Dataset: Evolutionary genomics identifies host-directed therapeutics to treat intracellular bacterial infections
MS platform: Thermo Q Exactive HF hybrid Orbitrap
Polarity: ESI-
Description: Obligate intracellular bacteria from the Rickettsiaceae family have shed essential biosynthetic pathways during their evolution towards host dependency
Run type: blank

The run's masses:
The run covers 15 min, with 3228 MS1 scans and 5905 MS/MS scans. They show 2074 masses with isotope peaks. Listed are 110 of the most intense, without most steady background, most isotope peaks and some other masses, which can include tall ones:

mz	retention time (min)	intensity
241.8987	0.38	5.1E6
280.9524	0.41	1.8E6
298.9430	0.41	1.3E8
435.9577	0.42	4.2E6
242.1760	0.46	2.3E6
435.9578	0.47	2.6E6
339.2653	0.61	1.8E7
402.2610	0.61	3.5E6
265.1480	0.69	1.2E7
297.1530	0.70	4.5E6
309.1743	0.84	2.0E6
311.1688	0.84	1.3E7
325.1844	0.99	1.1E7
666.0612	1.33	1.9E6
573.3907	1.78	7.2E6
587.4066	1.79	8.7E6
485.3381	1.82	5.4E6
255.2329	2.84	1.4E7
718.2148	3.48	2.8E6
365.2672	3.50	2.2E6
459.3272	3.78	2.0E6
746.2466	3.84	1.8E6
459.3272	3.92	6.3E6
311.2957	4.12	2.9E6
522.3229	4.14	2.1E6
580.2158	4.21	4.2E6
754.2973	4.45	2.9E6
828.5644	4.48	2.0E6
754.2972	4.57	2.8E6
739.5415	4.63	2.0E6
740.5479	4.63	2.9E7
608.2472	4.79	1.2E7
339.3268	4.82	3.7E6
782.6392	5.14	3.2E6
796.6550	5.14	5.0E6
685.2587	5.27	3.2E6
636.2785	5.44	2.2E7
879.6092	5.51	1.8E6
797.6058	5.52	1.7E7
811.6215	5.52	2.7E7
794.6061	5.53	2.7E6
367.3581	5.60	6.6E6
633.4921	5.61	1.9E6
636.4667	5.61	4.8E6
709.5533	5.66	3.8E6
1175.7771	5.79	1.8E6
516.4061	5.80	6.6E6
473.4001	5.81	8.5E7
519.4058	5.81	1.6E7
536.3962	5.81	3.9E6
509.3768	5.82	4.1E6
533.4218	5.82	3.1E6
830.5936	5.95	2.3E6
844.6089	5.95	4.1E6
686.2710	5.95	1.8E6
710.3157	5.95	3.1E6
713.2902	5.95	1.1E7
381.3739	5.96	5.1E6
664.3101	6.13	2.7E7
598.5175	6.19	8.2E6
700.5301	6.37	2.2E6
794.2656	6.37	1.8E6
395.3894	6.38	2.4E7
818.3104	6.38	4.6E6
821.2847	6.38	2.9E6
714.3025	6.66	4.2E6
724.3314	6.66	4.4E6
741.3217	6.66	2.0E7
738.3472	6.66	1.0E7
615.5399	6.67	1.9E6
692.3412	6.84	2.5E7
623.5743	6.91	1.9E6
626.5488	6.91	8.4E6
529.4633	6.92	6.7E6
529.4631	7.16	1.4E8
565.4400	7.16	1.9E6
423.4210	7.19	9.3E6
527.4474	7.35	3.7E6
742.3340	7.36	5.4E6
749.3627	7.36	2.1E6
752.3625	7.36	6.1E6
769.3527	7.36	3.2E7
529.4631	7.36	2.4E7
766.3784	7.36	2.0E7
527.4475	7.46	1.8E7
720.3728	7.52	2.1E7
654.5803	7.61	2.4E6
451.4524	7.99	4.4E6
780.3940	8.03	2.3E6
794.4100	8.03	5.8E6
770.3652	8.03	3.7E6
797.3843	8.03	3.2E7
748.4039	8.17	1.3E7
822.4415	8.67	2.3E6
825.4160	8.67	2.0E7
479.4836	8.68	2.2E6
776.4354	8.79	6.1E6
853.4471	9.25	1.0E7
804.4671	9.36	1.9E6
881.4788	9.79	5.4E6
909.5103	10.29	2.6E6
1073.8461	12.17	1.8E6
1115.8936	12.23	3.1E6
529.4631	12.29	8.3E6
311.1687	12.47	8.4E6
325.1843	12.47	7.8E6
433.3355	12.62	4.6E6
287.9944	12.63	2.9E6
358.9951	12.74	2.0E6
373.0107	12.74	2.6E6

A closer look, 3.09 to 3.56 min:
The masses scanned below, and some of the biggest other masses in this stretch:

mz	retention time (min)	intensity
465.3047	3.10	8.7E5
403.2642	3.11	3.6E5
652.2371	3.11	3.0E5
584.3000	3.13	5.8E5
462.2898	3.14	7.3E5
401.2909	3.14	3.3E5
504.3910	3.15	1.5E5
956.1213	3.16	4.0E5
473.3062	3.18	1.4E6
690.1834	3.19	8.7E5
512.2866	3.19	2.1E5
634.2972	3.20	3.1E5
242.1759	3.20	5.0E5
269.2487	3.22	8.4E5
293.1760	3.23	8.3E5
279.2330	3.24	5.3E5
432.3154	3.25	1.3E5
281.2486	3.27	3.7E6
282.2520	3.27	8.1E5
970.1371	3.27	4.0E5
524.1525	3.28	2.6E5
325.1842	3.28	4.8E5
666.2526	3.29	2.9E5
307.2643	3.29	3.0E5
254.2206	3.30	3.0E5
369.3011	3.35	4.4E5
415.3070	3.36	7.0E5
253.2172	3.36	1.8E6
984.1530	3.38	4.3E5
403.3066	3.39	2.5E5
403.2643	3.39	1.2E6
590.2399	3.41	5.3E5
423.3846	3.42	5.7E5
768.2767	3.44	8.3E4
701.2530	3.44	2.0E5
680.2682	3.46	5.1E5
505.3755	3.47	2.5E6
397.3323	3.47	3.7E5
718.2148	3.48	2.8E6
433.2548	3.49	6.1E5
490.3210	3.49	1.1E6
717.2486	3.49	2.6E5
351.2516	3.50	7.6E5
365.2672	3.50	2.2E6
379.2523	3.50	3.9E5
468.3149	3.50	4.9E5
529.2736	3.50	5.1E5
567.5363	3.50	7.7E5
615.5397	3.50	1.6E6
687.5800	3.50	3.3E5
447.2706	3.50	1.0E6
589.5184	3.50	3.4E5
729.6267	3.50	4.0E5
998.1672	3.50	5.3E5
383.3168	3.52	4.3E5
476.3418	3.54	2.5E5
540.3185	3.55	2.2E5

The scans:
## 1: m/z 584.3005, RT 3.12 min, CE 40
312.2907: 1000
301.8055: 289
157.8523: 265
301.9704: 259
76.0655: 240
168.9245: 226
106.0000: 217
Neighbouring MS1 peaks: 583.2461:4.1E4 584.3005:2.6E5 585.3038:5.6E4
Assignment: Formula candidates: C29H47NO9P- 0.21.

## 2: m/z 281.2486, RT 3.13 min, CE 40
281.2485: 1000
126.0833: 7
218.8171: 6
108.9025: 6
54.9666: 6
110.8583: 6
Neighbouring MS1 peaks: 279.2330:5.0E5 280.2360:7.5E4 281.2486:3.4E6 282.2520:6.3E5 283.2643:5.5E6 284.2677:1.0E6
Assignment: Tentative composition C18H33O2-.

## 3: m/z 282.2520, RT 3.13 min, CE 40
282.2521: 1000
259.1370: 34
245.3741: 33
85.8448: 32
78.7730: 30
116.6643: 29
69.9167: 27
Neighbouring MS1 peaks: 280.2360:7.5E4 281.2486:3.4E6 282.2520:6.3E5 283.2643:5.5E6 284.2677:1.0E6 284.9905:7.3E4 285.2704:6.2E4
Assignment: Tentative composition C18H33O2-. The selected precursor is its M+1 isotope peak.

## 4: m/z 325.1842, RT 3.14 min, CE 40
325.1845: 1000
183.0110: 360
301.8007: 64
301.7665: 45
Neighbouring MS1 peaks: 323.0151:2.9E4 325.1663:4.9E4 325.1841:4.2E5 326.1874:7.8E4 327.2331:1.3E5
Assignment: Tentative composition C18H29O3S-. This scan alone may not settle the call.

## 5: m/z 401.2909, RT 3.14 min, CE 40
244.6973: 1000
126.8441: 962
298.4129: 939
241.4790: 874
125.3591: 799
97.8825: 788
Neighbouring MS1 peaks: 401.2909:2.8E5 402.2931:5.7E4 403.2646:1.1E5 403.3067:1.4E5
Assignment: Tentative composition C22H41O6-. This scan alone may not settle the call. Much of the strong signal is not assigned to this ion.

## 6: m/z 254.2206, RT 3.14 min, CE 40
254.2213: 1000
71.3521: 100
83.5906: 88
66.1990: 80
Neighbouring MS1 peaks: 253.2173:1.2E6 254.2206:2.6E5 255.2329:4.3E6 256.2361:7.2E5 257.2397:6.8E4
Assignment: Tentative composition C16H29O2-. The selected precursor is its M+1 isotope peak.

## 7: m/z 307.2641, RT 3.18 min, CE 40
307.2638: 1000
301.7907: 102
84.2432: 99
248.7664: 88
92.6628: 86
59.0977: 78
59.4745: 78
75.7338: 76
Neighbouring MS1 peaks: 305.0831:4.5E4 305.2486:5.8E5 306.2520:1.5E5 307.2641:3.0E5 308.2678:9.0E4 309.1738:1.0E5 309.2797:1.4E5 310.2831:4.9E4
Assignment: Ion formula C20H35O2-; adduct and structure open. This scan alone may not settle the call.

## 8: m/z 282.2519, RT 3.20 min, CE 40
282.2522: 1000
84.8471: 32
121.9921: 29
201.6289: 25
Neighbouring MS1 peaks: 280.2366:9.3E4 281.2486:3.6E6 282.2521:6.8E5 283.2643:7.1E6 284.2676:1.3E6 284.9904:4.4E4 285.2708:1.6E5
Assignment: Tentative composition C18H33O2-. The selected precursor is its M+1 isotope peak.

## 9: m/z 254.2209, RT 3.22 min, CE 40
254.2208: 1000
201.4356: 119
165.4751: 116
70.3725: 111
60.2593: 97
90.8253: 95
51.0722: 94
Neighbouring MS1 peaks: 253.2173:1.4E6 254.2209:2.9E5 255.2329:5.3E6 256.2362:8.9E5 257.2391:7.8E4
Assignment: Tentative composition C16H29O2-. The selected precursor is its M+1 isotope peak.

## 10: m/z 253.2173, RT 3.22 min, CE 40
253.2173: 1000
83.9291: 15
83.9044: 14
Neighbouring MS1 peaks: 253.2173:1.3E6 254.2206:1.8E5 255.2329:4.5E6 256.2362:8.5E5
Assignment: Tentative composition C16H29O2-. This scan alone may not settle the call.

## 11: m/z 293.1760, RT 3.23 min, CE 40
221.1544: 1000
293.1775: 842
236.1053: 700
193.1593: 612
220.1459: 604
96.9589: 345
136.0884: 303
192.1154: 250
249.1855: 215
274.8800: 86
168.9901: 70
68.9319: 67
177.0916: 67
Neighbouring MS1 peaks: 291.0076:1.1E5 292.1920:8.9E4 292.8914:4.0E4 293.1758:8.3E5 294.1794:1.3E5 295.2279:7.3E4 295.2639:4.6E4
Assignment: Losses from the precursor: CO2 to 249.1855. Formula candidates: C17H25O4- 0.90. Under C17H25O4-: fragment formulas: 249.1855 C16H25O2-, 221.1544 C14H21O2-, 193.1593 C13H21O-, 177.0916 C11H13O2-. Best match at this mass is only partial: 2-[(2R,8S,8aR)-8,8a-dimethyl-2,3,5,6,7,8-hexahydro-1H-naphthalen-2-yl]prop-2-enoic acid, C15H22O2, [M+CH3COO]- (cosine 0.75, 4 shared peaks).

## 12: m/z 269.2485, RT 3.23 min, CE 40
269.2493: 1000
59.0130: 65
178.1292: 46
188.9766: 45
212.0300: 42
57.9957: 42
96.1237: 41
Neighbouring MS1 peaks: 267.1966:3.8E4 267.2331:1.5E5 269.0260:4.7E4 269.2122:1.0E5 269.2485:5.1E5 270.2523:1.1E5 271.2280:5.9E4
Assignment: Tentative composition C17H33O2-.

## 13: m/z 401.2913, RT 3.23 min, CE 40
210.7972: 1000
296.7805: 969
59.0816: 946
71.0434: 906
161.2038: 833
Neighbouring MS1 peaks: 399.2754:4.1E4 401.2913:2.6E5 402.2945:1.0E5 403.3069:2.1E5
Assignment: Tentative composition C22H41O6-. This scan alone may not settle the call. Much of the strong signal is not assigned to this ion.

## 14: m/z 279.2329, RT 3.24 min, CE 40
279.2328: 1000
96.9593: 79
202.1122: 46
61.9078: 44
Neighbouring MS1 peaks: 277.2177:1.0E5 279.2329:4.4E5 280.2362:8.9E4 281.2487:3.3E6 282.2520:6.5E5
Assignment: Tentative composition C18H31O2-.

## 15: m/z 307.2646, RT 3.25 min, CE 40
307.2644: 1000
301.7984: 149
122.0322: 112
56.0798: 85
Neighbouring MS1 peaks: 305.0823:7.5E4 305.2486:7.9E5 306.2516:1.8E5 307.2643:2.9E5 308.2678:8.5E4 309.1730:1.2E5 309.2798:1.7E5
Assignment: Ion formula C20H35O2-; adduct and structure open. This scan alone may not settle the call.

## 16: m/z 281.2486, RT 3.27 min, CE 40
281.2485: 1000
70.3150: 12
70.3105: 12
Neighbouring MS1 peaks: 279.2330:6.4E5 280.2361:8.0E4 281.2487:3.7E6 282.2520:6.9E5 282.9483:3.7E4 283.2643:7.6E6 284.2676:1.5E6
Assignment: Tentative composition C18H33O2-. This scan alone may not settle the call.

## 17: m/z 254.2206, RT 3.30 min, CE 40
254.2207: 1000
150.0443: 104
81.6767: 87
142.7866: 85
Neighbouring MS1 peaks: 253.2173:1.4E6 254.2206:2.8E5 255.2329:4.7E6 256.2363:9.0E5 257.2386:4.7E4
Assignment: Tentative composition C16H29O2-. The selected precursor is its M+1 isotope peak.

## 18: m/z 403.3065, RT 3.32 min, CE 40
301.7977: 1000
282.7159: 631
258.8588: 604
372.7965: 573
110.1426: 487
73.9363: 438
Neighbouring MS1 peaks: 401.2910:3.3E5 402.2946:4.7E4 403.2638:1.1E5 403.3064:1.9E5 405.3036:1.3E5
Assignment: Tentative composition C22H43O6-. Much of the strong signal is not assigned to this ion.

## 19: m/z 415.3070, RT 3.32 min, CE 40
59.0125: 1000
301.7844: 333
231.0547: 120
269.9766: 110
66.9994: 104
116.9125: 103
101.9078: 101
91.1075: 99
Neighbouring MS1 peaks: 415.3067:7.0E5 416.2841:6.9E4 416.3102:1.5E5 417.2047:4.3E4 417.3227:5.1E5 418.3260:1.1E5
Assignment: Tentative composition C23H43O6-. This scan alone may not settle the call.

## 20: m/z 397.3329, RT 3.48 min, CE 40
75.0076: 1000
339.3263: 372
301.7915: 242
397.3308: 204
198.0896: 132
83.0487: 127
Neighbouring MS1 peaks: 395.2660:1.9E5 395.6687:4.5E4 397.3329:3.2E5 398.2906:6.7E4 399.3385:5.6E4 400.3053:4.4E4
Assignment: Tentative composition C24H45O4-.

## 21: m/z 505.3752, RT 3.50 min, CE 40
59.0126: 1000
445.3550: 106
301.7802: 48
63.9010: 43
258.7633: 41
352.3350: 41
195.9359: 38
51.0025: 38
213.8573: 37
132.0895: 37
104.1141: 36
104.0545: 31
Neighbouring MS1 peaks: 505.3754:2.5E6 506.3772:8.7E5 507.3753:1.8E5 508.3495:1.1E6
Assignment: Losses from the precursor: C2H4O2 to 445.3550. Formula candidates: C28H49N4O4- 0.12.

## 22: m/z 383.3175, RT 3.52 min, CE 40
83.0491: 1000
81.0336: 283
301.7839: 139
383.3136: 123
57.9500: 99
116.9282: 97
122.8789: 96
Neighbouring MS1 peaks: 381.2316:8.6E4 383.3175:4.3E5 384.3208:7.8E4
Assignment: Formula candidates: C24H39N4- 0.47.

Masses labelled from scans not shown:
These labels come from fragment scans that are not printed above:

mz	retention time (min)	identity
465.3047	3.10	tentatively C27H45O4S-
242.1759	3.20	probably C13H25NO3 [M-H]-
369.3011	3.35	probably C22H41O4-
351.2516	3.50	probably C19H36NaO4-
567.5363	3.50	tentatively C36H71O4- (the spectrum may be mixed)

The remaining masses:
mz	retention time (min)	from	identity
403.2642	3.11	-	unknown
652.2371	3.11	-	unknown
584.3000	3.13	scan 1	unknown
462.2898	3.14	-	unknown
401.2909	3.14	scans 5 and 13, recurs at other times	tentatively C22H41O6- (the spectrum may be mixed) (perhaps background, or a peak's tail)
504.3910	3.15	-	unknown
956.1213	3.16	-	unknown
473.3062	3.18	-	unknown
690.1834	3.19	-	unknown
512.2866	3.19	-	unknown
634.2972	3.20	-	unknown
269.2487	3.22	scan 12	tentatively C17H33O2-
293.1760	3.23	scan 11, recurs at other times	unknown (perhaps background, or a peak's tail)
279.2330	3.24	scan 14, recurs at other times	tentatively C18H31O2- (perhaps background, or a peak's tail)
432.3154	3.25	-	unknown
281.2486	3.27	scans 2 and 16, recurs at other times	tentatively C18H33O2- (perhaps background, or a peak's tail)
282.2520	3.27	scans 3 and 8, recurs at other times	perhaps an isotope peak of C18H33O2- (perhaps background, or a peak's tail)
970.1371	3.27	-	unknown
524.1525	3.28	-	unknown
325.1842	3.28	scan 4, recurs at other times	tentatively C18H29O3S- (perhaps background, or a peak's tail)
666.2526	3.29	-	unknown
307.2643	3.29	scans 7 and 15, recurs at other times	probably C20H35O2- (perhaps background, or a peak's tail)
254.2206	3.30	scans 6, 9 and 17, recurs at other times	perhaps an isotope peak of C16H29O2- (perhaps background, or a peak's tail)
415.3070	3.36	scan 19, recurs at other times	tentatively C23H43O6- (perhaps background, or a peak's tail)
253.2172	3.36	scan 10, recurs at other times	tentatively C16H29O2- (perhaps background, or a peak's tail)
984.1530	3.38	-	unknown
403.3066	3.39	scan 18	tentatively C22H43O6- (the spectrum may be mixed)
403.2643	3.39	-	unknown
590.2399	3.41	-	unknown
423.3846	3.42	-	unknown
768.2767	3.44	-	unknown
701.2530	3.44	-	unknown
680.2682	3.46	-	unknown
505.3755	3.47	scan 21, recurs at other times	unknown (perhaps background, or a peak's tail)
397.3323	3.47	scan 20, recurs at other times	tentatively C24H45O4- (perhaps background, or a peak's tail)
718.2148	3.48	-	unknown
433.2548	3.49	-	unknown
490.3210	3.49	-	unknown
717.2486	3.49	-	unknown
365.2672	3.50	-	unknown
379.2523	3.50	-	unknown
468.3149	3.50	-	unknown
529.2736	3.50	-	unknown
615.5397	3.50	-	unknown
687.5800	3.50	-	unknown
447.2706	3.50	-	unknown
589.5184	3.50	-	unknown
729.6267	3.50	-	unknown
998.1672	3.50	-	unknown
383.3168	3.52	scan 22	unknown
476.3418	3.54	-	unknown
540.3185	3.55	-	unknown